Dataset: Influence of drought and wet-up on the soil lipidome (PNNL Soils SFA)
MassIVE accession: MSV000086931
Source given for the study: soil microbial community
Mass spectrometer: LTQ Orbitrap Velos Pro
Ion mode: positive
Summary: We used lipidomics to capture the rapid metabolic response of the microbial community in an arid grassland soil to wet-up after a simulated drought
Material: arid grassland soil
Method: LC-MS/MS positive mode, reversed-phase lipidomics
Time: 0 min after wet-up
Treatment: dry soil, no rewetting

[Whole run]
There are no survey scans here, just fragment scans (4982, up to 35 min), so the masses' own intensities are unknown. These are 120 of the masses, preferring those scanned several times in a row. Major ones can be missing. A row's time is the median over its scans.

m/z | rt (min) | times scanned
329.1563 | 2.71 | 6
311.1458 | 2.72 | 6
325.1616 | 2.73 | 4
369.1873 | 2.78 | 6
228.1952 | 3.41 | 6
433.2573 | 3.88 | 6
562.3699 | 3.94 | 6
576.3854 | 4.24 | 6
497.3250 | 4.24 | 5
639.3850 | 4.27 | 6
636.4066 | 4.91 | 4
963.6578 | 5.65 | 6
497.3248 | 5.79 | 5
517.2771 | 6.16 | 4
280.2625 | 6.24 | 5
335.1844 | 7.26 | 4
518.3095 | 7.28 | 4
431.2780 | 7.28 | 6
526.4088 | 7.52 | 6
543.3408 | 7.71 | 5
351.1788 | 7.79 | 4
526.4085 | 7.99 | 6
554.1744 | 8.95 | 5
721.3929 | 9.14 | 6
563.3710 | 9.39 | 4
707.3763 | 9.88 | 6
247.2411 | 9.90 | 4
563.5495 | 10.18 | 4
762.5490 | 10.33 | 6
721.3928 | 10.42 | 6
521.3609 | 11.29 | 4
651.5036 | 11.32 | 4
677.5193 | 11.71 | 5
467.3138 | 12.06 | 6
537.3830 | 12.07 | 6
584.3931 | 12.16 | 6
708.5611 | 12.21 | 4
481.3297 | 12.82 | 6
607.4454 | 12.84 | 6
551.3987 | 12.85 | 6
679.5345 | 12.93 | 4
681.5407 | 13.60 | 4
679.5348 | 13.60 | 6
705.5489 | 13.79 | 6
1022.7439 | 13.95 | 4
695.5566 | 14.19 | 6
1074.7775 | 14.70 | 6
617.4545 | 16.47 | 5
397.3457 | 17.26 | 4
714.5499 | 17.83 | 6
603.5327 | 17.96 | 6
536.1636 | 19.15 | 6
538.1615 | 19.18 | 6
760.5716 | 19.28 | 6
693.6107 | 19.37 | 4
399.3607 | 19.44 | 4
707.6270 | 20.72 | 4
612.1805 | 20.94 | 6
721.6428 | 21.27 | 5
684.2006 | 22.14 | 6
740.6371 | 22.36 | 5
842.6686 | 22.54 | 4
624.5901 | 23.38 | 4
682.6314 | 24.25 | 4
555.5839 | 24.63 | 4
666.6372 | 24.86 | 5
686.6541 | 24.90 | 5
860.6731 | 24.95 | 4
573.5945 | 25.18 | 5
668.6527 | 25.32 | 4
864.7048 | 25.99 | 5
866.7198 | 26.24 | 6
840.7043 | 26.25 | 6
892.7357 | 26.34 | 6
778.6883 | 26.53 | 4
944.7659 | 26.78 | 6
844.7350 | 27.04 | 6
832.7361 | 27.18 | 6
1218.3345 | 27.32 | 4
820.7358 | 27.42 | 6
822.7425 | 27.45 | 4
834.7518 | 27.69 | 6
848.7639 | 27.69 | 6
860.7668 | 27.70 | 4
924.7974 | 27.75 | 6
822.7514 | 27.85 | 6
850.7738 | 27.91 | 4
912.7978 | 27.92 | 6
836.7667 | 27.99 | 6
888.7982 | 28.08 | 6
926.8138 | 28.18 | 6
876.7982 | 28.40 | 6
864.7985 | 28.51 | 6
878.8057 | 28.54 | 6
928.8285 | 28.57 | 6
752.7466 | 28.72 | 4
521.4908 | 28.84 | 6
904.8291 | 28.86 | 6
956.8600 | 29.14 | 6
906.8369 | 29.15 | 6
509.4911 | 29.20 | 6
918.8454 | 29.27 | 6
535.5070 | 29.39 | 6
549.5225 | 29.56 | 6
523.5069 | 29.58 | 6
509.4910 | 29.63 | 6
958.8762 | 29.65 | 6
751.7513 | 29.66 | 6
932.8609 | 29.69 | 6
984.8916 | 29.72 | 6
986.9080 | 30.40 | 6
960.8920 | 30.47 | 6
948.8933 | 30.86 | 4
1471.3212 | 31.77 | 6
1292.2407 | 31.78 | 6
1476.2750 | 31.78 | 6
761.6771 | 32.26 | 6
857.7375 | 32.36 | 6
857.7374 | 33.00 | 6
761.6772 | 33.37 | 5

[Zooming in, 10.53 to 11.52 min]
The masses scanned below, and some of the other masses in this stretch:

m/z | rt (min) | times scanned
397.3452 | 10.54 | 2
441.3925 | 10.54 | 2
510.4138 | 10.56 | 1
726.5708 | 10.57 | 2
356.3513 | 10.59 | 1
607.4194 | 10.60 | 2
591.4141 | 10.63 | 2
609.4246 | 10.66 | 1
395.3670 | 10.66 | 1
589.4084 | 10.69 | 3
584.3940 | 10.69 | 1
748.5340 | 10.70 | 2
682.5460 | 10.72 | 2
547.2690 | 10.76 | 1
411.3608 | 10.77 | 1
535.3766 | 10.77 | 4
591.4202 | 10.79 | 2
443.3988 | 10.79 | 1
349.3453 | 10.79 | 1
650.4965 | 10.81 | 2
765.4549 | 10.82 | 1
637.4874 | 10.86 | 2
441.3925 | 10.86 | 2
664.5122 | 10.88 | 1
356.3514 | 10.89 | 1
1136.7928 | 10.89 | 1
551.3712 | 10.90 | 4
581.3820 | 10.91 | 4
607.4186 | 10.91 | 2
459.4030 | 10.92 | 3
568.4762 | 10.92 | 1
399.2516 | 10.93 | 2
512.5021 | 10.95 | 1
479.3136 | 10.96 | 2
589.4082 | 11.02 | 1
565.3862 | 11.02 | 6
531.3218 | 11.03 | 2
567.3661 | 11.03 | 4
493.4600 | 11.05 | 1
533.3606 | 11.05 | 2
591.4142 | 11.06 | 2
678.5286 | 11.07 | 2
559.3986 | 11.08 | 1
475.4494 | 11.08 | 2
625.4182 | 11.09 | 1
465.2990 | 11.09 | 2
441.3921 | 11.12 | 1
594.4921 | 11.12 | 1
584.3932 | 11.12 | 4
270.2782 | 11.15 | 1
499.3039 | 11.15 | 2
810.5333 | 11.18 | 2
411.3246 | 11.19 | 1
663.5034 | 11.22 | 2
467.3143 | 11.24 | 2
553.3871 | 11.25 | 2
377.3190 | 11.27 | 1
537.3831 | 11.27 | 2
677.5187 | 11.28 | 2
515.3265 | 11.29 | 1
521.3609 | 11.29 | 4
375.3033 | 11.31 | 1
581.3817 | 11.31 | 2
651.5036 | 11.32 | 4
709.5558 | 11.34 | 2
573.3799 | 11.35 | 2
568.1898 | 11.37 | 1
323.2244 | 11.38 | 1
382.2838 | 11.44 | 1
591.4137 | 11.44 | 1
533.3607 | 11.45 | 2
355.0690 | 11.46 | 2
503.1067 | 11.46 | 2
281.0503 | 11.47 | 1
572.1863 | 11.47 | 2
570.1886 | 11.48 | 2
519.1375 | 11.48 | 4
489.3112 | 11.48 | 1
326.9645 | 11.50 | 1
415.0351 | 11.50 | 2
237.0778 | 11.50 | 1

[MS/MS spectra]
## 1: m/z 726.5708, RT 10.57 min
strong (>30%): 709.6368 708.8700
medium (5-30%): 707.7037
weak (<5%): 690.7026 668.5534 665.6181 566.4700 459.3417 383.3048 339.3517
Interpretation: Ion formula probably C38H80NO11+. A better scan would help confirm this. Some main peaks are unassigned, so the spectrum may be mixed.

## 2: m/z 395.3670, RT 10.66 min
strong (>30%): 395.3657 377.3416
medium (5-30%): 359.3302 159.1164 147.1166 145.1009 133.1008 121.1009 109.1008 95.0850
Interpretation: Fragments with one fitting formula: 159.1164 C12H15+, 147.1166 C11H15+, 145.1009 C11H13+, 133.1008 C10H13+, 121.1009 C9H13+, 109.1008 C8H13+, 95.0850 C7H11+. No formula scored well. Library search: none.

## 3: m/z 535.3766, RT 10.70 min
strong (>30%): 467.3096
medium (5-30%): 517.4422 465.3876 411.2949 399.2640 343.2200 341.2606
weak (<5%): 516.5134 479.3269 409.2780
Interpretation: Ion formula probably C35H51O4+. A better scan would help confirm this. Some main peaks are unassigned, so the spectrum may be mixed.

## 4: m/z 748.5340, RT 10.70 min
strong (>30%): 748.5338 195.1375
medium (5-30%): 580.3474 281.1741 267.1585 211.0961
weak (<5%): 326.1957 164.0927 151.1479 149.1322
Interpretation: Ranked ion formulas (unconfirmed): C43H74NO9+, score 0.89. If right, neutral C43H73NO9, [M+H]+. Assuming C43H74NO9+: fragment formulas: 580.3474 C31H50NO9+, 326.1957 C17H28NO5+, 281.1741 C16H25O4+, 267.1585 C15H23O4+, 211.0961 C11H15O4+, 195.1375 C12H19O2+, 151.1479 C11H19+. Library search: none.

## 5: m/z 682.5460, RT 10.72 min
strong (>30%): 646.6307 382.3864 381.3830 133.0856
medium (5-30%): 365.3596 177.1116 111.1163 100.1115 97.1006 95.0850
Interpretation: Likely inorganic or metal-containing ion. A better scan would help confirm this.

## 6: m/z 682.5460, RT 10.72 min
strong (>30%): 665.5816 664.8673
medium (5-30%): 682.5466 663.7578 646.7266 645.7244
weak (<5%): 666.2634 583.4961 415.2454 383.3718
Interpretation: Likely inorganic or metal-containing ion.

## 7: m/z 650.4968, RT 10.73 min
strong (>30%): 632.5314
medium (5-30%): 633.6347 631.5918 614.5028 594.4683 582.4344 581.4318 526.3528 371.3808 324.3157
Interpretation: Ion formula probably C38H68NO7+.

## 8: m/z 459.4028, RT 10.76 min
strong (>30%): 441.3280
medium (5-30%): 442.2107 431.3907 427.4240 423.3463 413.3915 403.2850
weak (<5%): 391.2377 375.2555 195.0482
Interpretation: Ion formula probably C27H55O5+. A better scan would help confirm this. Some main peaks are unassigned, so the spectrum may be mixed.

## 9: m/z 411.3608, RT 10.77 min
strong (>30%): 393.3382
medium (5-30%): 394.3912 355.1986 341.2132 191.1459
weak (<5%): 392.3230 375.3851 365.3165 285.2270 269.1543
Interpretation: Ion formula probably C29H47O+. A better scan would help confirm this. Some main peaks are unassigned, so the spectrum may be mixed.

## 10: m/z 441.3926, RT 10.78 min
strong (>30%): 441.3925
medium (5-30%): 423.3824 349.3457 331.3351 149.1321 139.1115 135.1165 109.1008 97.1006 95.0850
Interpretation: Tentatively the lipid MG 24:1 (C27H52O4, [M+H]+).
Peak assignments: 95.0850 = C7H11+ | 97.1006 = C7H13+ | 109.1008 = C8H13+ | 135.1165 = C10H15+ | 139.1115 = C9H15O+ | 149.1321 = C11H17+ | 331.3351 = C24H43+ | 349.3457 = C24H45O+ (loss of C3H8O3) | 423.3824 = C27H51O3+ (loss of H2O) | 441.3925 = C27H53O4+ (precursor)

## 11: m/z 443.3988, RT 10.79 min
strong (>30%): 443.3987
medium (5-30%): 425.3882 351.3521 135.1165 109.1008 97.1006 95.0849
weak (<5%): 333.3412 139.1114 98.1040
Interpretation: Ion formula probably C27H53O4+. The selected precursor is its M+2 isotope peak.

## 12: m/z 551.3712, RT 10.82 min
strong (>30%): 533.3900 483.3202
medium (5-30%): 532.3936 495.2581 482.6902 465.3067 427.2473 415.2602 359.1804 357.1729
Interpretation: Ion formula probably C35H51O5+. A better scan would help confirm this. Some main peaks are unassigned, so the spectrum may be mixed.

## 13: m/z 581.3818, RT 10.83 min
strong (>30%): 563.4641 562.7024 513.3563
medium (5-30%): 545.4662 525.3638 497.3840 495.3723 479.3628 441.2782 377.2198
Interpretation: Ion formula probably C36H53O6+. A better scan would help confirm this. Some main peaks are unassigned, so the spectrum may be mixed.

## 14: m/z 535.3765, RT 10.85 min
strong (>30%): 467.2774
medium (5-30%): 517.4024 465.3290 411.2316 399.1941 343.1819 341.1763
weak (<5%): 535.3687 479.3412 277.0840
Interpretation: Ion formula probably C35H51O4+. A better scan would help confirm this. Some main peaks are unassigned, so the spectrum may be mixed.

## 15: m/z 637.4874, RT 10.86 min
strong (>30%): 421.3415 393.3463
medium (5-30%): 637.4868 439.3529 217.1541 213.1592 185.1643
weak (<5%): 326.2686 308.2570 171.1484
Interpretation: Ranked ion formulas (unconfirmed): C35H65N4O6+, score 0.12. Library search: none.

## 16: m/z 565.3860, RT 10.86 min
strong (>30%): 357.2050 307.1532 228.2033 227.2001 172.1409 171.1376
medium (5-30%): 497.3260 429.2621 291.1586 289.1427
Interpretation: Ion formula probably C36H53O5+.
Peak assignments: 171.1376 = C10H19O2+ | 227.2001 = C14H27O2+ | 289.1427 = C17H21O4+ | 291.1586 = C17H23O4+ | 307.1532 = C17H23O5+ | 357.2050 = C22H29O4+ | 429.2621 = C26H37O5+ (loss of C10H16) | 497.3260 = C31H45O5+ (loss of C5H8)

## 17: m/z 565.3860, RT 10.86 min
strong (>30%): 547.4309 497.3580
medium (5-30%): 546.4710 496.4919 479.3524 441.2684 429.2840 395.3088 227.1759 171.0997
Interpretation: Ion formula probably C36H53O5+. A better scan would help confirm this. Some main peaks are unassigned, so the spectrum may be mixed.

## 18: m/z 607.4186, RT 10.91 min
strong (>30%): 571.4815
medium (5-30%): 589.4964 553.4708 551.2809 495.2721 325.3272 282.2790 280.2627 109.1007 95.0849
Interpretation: Ion formula probably C35H59O8+. A better scan would help confirm this. Some main peaks are unassigned, so the spectrum may be mixed.

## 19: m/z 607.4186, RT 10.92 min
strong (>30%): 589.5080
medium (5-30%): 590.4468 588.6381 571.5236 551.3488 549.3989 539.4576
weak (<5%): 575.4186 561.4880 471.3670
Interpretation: Ion formula probably C35H59O8+. A better scan would help confirm this. Some main peaks are unassigned, so the spectrum may be mixed.

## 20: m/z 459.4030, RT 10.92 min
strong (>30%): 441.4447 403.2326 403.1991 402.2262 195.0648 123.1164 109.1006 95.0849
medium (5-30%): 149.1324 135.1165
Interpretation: Ion formula probably C27H55O5+. A better scan would help confirm this.

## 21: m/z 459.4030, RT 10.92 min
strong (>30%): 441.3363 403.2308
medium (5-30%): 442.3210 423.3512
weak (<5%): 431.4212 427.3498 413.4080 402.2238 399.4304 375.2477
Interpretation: Ion formula probably C27H55O5+. A better scan would help confirm this. Some main peaks are unassigned, so the spectrum may be mixed.

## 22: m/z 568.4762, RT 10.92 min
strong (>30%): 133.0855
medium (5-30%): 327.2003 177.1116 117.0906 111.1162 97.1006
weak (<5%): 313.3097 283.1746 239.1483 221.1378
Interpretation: [M+NH4]+ of C30H62O8; a weak lead is CCCCCCCCCCCCCCCCOCCOCCOCCOCCOCCOCCOCCO or something close to it. Class: Organooxygen compounds.
Peak assignments: 97.1006 = C7H13+ | 111.1162 = C8H15+ | 117.0906 = C6H13O2+ | 327.2003 = C14H31O8+

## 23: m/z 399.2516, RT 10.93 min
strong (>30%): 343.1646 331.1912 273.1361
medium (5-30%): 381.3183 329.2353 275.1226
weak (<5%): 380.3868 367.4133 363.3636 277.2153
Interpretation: The ion is C25H35O4+. A better scan would help confirm this. Some main peaks are unassigned, so the spectrum may be mixed.

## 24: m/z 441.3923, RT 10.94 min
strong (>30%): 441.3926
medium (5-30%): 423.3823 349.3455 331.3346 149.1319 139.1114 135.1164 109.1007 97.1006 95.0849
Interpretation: Tentatively the lipid MG 24:1 (C27H52O4, [M+H]+).
Peak assignments: 95.0849 = C7H11+ | 97.1006 = C7H13+ | 109.1007 = C8H13+ | 135.1164 = C10H15+ | 139.1114 = C9H15O+ | 149.1319 = C11H17+ | 331.3346 = C24H43+ | 349.3455 = C24H45O+ (loss of C3H8O3) | 423.3823 = C27H51O3+ (loss of H2O) | 441.3926 = C27H53O4+ (precursor)

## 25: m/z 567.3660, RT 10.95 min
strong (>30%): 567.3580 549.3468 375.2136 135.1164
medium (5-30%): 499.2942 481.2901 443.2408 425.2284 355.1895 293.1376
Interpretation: Fragments with one fitting formula: 135.1164 C10H15+. No formula scored well. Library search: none.

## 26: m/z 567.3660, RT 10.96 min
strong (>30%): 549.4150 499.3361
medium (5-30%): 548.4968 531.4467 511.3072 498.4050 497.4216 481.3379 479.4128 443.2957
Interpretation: Ion formula probably C35H51O6+. A better scan would help confirm this. Some main peaks are unassigned, so the spectrum may be mixed.

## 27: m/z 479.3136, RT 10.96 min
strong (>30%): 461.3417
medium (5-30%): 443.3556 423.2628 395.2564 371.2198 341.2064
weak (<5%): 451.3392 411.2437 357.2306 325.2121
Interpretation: Ion formula probably C31H43O4+. This ion alone may not settle the call. Some main peaks are unassigned, so the spectrum may be mixed.

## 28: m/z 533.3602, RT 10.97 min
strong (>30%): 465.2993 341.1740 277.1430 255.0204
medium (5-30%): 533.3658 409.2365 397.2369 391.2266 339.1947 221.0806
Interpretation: Ion formula probably C35H49O4+.
Peak assignments: 221.0806 = C12H13O4+ | 277.1430 = C16H21O4+ | 339.1947 = C22H27O3+ (loss of C13H22O) | 341.1740 = C21H25O4+ (loss of C14H24) | 391.2266 = C26H31O3+ (loss of C9H18O) | 397.2369 = C25H33O4+ (loss of C10H16) | 409.2365 = C26H33O4+ (loss of C9H16) | 465.2993 = C30H41O4+ (loss of C5H8) | 533.3658 = C35H49O4+ (precursor)

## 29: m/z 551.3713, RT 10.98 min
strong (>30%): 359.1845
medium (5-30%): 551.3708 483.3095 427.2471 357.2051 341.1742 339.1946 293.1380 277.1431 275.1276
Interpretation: Likely formula C35H50O5 ([M+H]+, ion C35H51O5+).
Peak assignments: 275.1276 = C16H19O4+ | 277.1431 = C16H21O4+ | 293.1380 = C16H21O5+ | 339.1946 = C22H27O3+ | 341.1742 = C21H25O4+ | 357.2051 = C22H29O4+ (loss of C13H22O) | 359.1845 = C21H27O5+ (loss of C14H24) | 427.2471 = C26H35O5+ (loss of C9H16) | 483.3095 = C30H43O5+ (loss of C5H8) | 551.3708 = C35H51O5+ (precursor)

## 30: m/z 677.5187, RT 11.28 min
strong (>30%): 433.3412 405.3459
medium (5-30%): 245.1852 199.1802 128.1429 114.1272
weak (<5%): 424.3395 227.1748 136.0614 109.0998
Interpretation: Fragments with one fitting formula: 128.1429 C8H18N+, 114.1272 C7H16N+. Ranked ion formulas (unconfirmed): C38H69N4O6+, score 0.15. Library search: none.

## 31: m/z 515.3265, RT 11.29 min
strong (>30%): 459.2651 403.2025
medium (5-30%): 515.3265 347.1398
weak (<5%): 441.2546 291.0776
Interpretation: Likely formula C31H47O4P ([M+H]+, ion C31H48O4P+).
Peak assignments: 347.1398 = C19H24O4P+ (loss of C12H24) | 403.2025 = C23H32O4P+ (loss of C8H16) | 459.2651 = C27H40O4P+ (loss of C4H8) | 515.3265 = C31H48O4P+ (precursor)

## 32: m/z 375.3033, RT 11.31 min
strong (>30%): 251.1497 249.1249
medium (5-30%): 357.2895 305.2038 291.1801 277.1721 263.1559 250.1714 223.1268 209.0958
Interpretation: The ion is C28H39+. A better scan would help confirm this. Some main peaks are unassigned, so the spectrum may be mixed.

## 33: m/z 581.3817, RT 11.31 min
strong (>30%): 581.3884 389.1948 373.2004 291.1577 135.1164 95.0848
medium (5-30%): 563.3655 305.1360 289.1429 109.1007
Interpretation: Ion formula probably C36H53O6+.
Peak assignments: 95.0848 = C7H11+ | 109.1007 = C8H13+ | 135.1164 = C10H15+ | 289.1429 = C17H21O4+ | 291.1577 = C17H23O4+ | 373.2004 = C22H29O5+ | 389.1948 = C22H29O6+ (loss of C14H24) | 581.3884 = C36H53O6+ (precursor)

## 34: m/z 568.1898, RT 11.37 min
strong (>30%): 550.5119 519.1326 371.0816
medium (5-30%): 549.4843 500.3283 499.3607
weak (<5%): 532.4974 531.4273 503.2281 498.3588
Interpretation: Likely siloxane background ion. A better scan would help confirm this.

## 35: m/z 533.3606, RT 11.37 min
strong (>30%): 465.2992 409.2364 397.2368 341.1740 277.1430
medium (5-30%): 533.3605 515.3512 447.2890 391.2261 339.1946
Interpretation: Ion formula probably C35H49O4+.
Peak assignments: 277.1430 = C16H21O4+ | 339.1946 = C22H27O3+ (loss of C13H22O) | 341.1740 = C21H25O4+ (loss of C14H24) | 391.2261 = C26H31O3+ (loss of C9H18O) | 397.2368 = C25H33O4+ (loss of C10H16) | 409.2364 = C26H33O4+ (loss of C9H16) | 447.2890 = C30H39O3+ (loss of C5H10O) | 465.2992 = C30H41O4+ (loss of C5H8) | 515.3512 = C35H47O3+ (loss of H2O) | 533.3605 = C35H49O4+ (precursor)

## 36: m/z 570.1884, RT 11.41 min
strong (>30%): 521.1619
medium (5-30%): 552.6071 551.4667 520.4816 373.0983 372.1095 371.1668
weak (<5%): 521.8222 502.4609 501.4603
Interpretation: Ranked ion formulas (unconfirmed): C28H32N3O8S+, score 0.09. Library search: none.

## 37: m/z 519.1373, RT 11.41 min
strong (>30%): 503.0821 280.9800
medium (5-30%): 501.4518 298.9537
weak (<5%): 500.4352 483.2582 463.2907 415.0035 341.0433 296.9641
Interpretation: Likely siloxane background ion. A better scan would help confirm this.

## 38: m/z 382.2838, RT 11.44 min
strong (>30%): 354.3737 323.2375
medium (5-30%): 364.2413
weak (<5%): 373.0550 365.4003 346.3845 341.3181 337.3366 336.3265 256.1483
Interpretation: Ion formula probably C24H36N3O+. A better scan would help confirm this.

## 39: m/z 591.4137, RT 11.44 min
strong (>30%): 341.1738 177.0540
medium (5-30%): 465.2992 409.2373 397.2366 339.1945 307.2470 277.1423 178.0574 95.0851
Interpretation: Fragments with one fitting formula: 95.0851 C7H11+. No formula scored well. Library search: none.

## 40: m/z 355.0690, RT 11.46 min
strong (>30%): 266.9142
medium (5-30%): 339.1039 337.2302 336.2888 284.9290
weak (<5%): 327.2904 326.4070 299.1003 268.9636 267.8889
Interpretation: Likely inorganic or metal-containing ion.

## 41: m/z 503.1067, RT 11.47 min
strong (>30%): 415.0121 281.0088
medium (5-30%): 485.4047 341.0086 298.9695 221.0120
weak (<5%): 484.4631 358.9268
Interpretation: Likely siloxane background ion. A better scan would help confirm this.

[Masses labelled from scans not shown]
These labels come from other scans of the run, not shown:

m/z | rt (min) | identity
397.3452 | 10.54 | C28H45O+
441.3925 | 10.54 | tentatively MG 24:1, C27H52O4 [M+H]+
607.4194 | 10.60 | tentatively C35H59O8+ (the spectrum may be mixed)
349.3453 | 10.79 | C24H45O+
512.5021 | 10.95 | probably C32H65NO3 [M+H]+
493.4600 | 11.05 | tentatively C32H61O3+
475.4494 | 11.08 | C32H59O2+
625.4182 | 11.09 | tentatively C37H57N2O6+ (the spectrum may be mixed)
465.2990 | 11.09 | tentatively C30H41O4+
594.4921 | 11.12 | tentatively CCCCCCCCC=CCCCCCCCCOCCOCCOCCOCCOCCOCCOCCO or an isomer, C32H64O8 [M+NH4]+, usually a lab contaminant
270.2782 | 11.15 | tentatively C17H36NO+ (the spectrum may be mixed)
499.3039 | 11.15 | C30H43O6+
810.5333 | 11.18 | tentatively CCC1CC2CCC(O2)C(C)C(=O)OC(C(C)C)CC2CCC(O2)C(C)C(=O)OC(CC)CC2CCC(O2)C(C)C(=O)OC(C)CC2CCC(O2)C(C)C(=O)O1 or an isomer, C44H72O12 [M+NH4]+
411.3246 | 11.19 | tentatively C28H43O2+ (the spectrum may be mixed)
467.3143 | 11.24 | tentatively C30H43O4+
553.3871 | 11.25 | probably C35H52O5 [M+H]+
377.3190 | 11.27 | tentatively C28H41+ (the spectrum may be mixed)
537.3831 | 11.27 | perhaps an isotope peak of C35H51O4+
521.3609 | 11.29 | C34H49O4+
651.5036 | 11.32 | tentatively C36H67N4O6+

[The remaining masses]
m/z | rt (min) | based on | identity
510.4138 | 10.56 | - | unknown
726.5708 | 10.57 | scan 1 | tentatively C38H80NO11+ (the spectrum may be mixed)
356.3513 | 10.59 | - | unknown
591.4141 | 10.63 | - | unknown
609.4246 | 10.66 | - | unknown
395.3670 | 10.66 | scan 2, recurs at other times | unknown (perhaps background, or a peak's tail)
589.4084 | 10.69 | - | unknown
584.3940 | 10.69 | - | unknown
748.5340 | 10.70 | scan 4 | unknown
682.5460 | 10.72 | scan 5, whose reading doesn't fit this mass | unknown
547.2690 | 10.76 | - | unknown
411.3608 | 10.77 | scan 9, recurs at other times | tentatively C29H47O+ (the spectrum may be mixed) (perhaps background, or a peak's tail)
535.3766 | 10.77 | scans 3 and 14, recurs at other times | tentatively C35H51O4+ (the spectrum may be mixed) (perhaps background, or a peak's tail)
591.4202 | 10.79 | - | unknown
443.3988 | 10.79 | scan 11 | perhaps an isotope peak of C27H53O4+
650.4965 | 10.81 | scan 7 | tentatively C38H68NO7+
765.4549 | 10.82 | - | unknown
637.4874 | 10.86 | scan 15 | unknown
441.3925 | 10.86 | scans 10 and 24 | tentatively MG 24:1, C27H52O4 [M+H]+
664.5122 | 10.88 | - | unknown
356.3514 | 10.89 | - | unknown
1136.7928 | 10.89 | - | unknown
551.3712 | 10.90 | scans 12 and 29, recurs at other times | probably C35H50O5 [M+H]+ (perhaps background, or a peak's tail)
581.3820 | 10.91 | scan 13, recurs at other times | tentatively C36H53O6+ (the spectrum may be mixed) (perhaps background, or a peak's tail)
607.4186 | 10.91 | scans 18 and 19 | tentatively C35H59O8+ (the spectrum may be mixed)
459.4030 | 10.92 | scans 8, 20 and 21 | tentatively C27H55O5+ (the spectrum may be mixed)
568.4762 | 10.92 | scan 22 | tentatively CCCCCCCCCCCCCCCCOCCOCCOCCOCCOCCOCCOCCO or an isomer, C30H62O8 [M+NH4]+, usually a lab contaminant
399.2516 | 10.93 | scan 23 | probably C25H35O4+ (the spectrum may be mixed)
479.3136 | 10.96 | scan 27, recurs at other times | tentatively C31H43O4+ (the spectrum may be mixed) (perhaps background, or a peak's tail)
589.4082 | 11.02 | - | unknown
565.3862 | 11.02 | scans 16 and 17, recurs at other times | tentatively C36H53O5+ (perhaps background, or a peak's tail)
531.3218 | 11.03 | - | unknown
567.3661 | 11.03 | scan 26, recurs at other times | tentatively C35H51O6+ (the spectrum may be mixed) (perhaps background, or a peak's tail)
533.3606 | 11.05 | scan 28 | tentatively C35H49O4+
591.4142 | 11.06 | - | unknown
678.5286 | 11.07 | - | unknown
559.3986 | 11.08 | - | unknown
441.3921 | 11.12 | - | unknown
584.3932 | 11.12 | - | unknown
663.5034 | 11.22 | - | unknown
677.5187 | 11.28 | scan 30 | unknown
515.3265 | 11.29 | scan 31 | probably C31H47O4P [M+H]+
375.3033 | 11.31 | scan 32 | probably C28H39+ (the spectrum may be mixed)
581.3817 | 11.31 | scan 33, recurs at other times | tentatively C36H53O6+ (perhaps background, or a peak's tail)
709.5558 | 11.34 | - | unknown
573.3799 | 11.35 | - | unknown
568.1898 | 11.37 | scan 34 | probably a siloxane background ion
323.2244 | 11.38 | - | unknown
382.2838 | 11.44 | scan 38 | tentatively C24H36N3O+
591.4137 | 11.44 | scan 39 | unknown
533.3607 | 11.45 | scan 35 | tentatively C35H49O4+
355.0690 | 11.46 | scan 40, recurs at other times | probably an inorganic or metal-containing ion (perhaps background, or a peak's tail)
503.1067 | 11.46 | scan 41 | probably a siloxane background ion
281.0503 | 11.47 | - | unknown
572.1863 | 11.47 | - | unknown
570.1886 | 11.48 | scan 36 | unknown
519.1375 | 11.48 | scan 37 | probably a siloxane background ion
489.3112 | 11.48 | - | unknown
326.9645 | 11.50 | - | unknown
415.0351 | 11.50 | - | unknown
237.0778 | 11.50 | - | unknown